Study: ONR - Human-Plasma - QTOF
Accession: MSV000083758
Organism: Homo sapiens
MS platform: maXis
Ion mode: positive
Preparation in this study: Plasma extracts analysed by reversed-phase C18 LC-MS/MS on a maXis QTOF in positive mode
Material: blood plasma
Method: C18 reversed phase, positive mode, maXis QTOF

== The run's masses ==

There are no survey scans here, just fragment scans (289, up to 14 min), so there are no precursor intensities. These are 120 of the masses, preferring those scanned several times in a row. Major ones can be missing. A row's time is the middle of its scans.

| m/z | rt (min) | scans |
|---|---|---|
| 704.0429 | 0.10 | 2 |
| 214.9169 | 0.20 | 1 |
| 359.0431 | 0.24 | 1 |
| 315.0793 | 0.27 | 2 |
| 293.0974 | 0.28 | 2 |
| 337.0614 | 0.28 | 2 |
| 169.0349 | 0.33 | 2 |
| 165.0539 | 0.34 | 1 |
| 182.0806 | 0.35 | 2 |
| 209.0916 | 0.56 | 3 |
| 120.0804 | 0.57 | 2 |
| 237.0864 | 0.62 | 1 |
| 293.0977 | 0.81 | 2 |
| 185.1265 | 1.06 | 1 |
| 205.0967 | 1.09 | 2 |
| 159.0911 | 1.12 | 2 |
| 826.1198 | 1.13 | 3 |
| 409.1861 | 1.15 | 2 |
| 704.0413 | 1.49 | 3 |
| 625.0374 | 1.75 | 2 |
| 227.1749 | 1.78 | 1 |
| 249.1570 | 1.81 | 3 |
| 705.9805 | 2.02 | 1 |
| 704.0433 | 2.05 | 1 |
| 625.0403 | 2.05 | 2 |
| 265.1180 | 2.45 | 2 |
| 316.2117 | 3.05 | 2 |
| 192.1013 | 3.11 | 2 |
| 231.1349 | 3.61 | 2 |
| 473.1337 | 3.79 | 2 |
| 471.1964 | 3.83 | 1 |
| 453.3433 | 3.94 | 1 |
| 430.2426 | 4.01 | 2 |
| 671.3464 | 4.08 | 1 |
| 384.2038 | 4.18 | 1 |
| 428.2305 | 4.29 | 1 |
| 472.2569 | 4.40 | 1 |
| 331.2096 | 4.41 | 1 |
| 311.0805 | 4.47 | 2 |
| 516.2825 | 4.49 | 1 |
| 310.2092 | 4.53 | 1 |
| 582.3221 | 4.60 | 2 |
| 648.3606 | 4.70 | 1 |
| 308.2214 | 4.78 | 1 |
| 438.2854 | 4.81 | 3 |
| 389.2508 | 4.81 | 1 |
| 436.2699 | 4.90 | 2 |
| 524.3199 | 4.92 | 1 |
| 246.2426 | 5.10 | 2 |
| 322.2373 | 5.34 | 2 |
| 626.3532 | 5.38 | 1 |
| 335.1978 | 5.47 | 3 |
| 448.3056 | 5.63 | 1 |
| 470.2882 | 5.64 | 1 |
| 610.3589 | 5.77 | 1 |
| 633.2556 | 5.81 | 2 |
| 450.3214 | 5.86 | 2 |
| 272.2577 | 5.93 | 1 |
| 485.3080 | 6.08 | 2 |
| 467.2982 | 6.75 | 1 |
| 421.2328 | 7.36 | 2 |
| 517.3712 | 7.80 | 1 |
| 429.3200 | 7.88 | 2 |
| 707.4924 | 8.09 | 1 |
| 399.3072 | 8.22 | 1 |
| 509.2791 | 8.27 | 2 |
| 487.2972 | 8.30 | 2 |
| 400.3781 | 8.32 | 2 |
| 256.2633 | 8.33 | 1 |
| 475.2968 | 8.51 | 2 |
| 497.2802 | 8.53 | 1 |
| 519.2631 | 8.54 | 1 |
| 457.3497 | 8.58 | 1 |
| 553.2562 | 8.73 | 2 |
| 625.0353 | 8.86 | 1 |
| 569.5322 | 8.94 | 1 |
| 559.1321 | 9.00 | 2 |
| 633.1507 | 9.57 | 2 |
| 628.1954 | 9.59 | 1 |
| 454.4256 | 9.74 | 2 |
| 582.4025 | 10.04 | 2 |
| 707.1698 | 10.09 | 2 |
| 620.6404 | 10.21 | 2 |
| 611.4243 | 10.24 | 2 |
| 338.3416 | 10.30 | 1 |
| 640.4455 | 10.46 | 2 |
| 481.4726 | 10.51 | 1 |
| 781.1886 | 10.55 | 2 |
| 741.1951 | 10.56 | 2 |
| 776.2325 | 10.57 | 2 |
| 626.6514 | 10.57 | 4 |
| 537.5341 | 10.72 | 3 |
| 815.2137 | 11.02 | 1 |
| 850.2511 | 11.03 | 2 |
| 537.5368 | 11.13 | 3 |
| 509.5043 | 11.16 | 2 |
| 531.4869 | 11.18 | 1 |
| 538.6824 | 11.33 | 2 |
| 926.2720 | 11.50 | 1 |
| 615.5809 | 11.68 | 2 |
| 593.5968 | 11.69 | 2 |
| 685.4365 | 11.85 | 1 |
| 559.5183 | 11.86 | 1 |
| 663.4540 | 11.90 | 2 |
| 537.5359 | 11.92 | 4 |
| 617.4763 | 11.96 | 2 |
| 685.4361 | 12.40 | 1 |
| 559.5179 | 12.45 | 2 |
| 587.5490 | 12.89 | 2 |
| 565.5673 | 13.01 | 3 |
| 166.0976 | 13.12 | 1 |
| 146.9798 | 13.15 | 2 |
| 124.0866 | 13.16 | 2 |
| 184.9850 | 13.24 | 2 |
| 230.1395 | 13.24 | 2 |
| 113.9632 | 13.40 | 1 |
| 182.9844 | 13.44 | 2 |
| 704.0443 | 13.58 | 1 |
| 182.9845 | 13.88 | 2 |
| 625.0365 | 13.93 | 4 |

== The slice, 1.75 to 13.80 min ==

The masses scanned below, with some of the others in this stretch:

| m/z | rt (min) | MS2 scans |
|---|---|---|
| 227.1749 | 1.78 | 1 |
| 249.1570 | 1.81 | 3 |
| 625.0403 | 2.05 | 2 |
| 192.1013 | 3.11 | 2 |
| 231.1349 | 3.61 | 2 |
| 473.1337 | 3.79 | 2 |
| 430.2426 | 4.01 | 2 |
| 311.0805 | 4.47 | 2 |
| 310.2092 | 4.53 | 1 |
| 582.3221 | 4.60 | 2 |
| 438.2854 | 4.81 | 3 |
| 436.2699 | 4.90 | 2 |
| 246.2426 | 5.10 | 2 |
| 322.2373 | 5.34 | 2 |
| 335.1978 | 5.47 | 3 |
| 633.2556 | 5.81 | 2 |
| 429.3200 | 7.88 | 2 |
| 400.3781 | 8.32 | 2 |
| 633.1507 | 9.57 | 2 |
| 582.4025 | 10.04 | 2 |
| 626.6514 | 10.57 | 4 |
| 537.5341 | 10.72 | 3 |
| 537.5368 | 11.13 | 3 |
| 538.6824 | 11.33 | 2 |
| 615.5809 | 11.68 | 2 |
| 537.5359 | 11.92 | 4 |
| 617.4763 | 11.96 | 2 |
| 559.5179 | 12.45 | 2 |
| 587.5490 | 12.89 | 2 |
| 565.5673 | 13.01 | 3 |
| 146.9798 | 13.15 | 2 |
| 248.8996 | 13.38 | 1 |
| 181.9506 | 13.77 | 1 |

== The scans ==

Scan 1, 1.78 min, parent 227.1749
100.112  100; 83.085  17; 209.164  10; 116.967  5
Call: [M+H]+ of C12H22N2O2; best candidate, uncertain: 1,8-diazacyclotetradecane-2,7-dione, O=C1CCCCC(=O)NCCCCCCN1. Estimated probability 0.63.
Structure candidates for C12H22N2O2 [M+H]+, most likely first:
  1,8-diazacyclotetradecane-2,7-dione, O=C1CCCCC(=O)NCCCCCCN1 63%
  other 37%
Peaks:
  83.085: C6H11+ (loss of C6H12N2O2)
  100.112: C6H14N+ (loss of C6H9NO2)
  209.164: C12H21N2O+ (loss of H2O)

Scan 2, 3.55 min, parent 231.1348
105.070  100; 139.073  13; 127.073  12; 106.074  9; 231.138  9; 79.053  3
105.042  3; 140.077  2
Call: [M+H]+ of C11H14N6; best candidate, uncertain: 2-N-[(2-methylphenyl)methyl]-1,3,5-triazine-2,4,6-triamine, Cc1ccccc1CNc1nc(N)nc(N)n1. Estimated probability 0.51. Class: Benzene and substituted derivatives.
Structure candidates for C11H14N6 [M+H]+, most likely first:
  2-N-[(2-methylphenyl)methyl]-1,3,5-triazine-2,4,6-triamine, Cc1ccccc1CNc1nc(N)nc(N)n1 51%
  2-N-[(4-methylphenyl)methyl]-1,3,5-triazine-2,4,6-triamine, Cc1ccc(CNc2nc(N)nc(N)n2)cc1 4%
  other 45%

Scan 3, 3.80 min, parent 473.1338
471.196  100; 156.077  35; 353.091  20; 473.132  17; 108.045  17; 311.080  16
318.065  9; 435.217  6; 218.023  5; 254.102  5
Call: C18H25N4O9S+; most likely C18H24N4O9S as [M+H]+. No structure assigned.

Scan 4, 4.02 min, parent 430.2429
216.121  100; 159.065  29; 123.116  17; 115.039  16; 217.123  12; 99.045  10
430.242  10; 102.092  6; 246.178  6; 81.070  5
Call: Best ion formula, uncertain: C21H36NO8+. This spectrum alone may not be enough to confirm it.

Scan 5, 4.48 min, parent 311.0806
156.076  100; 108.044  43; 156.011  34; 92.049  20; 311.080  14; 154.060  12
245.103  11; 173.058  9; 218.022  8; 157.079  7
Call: [M+H]+ of C12H14N4O4S, probably Sulfadimethoxine, COc1cc(NS(=O)(=O)c2ccc(N)cc2)nc(OC)n1. Estimated probability 0.79. Class: Benzene and substituted derivatives.
Structure candidates for C12H14N4O4S [M+H]+, most likely first:
  Sulfadimethoxine, COc1cc(NS(=O)(=O)c2ccc(N)cc2)nc(OC)n1 79%
  sulphamoprine, COc1cc(OC)nc(NS(=O)(=O)c2ccc(N)cc2)n1 9%
  Sulfadoxine, COc1ncnc(NS(=O)(=O)c2ccc(N)cc2)c1OC 5%
  other 7%
Peaks:
  92.049: C6H6N+ from *c1ccc(N)cc1
  108.044: C6H6NO+
  154.060: C6H8N3O2+ from *Nc1cc(OC)nc(OC)n1
  156.011: C6H6NO2S+ from *S(=O)(=O)c1ccc(N)cc1
  156.076: C6H10N3O2+ from *Nc1cc(OC)nc(OC)n1
  218.022: C6H8N3O4S+ from *S(=O)(=O)Nc1cc(OC)nc(OC)n1
  245.103: C12H13N4O2+ (loss of H2O2S)
  311.080: C12H15N4O4S+ precursor

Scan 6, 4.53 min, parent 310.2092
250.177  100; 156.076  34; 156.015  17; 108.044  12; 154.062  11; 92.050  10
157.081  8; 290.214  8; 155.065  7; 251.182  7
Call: Small ions: 108.044 C6H6NO+.

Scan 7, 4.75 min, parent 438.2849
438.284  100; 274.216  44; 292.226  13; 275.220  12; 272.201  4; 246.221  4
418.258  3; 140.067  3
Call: Best ion formula, uncertain: C24H40NO6+. Estimated probability 0.57.
Peaks:
  246.221: C17H28N+ (loss of C7H12O6)
  272.201: C18H26NO+ (loss of C6H14O5)
  274.216: C18H28NO+ (loss of C6H12O5)
  292.226: C18H30NO2+ (loss of C6H10O4)
  438.284: C24H40NO6+ precursor

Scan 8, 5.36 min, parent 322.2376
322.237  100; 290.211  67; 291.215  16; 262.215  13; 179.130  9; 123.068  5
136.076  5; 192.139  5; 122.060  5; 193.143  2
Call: [M+H]+ of C19H31NO3; a weak lead is methyl 12-(5-hydroxy-6-methyl-2-pyridinyl)dodecanoate, COC(=O)CCCCCCCCCCCc1ccc(O)c(C)n1 or something close to it. Estimated probability 0.50.
Structure candidates for C19H31NO3 [M+H]+, most likely first:
  methyl 12-(5-hydroxy-6-methyl-2-pyridinyl)dodecanoate, COC(=O)CCCCCCCCCCCc1ccc(O)c(C)n1 27%
  other 73%
Peaks:
  122.060: C7H8NO+
  136.076: C8H10NO+ (loss of C11H22O2)
  179.130: C11H17NO+•
  262.215: C17H28NO+ (loss of C2H4O2)
  290.211: C18H28NO2+ (loss of CH4O)
  322.237: C19H32NO3+ precursor

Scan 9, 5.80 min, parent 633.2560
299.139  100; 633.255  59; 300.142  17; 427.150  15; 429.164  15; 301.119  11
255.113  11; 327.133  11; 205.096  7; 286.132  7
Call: Best ion formula, uncertain: C33H37N4O9+. Estimated probability 0.66.
Peaks:
  205.096: C11H13N2O2+
  255.113: C15H15N2O2+
  286.132: C19H16N3+
  299.139: C17H19N2O3+
  301.119: C16H17N2O4+
  327.133: C18H19N2O4+
  427.150: C22H23N2O7+
  429.164: C22H25N2O7+
  633.255: C33H37N4O9+ precursor

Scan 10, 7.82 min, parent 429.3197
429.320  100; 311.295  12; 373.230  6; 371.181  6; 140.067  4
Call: Composition C24H45O6+; not identified further. A better scan would help confirm this.

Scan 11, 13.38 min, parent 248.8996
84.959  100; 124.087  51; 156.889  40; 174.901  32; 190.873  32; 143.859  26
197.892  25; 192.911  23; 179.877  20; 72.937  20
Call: Reads as inorganic or metal-containing ion. Estimated probability 0.80.

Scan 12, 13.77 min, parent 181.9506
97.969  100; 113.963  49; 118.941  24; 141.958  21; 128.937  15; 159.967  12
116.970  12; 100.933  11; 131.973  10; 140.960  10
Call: Reads as inorganic or metal-containing ion. Estimated probability 0.80.

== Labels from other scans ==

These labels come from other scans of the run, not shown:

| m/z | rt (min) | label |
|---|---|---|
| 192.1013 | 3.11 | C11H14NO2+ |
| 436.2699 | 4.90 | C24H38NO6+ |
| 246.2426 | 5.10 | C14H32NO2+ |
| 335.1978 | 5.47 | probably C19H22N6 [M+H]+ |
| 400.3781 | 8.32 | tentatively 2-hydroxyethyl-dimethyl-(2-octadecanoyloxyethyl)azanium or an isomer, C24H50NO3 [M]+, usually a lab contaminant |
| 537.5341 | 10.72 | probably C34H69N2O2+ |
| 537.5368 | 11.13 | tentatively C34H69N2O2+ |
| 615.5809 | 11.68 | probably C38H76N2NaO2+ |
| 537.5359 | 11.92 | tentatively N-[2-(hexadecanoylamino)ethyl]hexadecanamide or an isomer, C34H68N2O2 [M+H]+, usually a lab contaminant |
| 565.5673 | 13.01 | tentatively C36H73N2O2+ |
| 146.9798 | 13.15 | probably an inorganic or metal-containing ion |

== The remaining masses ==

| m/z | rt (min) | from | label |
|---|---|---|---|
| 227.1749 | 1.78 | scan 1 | tentatively 1,8-diazacyclotetradecane-2,7-dione, C12H22N2O2 [M+H]+, usually a lab contaminant |
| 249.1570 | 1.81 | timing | probably [M+Na]+ of the molecule that gives 227.1749 (tentatively 1,8-diazacyclotetradecane-2,7-dione), usually a lab contaminant |
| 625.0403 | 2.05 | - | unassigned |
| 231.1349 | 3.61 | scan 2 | tentatively 2-N-[(2-methylphenyl)methyl]-1,3,5-triazine-2,4,6-triamine, C11H14N6 [M+H]+ |
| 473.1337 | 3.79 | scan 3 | probably C18H24N4O9S [M+H]+ |
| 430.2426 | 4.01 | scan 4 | tentatively C21H36NO8+ |
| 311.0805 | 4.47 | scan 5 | likely Sulfadimethoxine, C12H14N4O4S [M+H]+, often an added standard |
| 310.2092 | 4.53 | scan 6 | unassigned |
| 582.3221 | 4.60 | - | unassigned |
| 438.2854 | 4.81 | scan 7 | tentatively C24H40NO6+ |
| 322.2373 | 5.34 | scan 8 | tentatively methyl 12-(5-hydroxy-6-methyl-2-pyridinyl)dodecanoate or an isomer, C19H31NO3 [M+H]+ |
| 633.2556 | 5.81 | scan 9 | tentatively C33H37N4O9+ |
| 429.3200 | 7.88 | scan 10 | probably C24H45O6+ |
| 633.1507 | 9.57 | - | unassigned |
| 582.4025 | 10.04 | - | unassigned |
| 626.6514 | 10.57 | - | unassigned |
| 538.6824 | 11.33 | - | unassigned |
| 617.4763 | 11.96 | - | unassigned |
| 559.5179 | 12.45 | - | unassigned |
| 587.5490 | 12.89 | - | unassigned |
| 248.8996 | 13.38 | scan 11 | probably an inorganic or metal-containing ion |
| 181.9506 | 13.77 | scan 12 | probably an inorganic or metal-containing ion |

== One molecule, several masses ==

- At 1.78 min, 2 masses probably come from one molecule, tentatively 1,8-diazacyclotetradecane-2,7-dione (C12H22N2O2), usually a lab contaminant: 227.1749 [M+H]+ and 249.1570 [M+Na]+.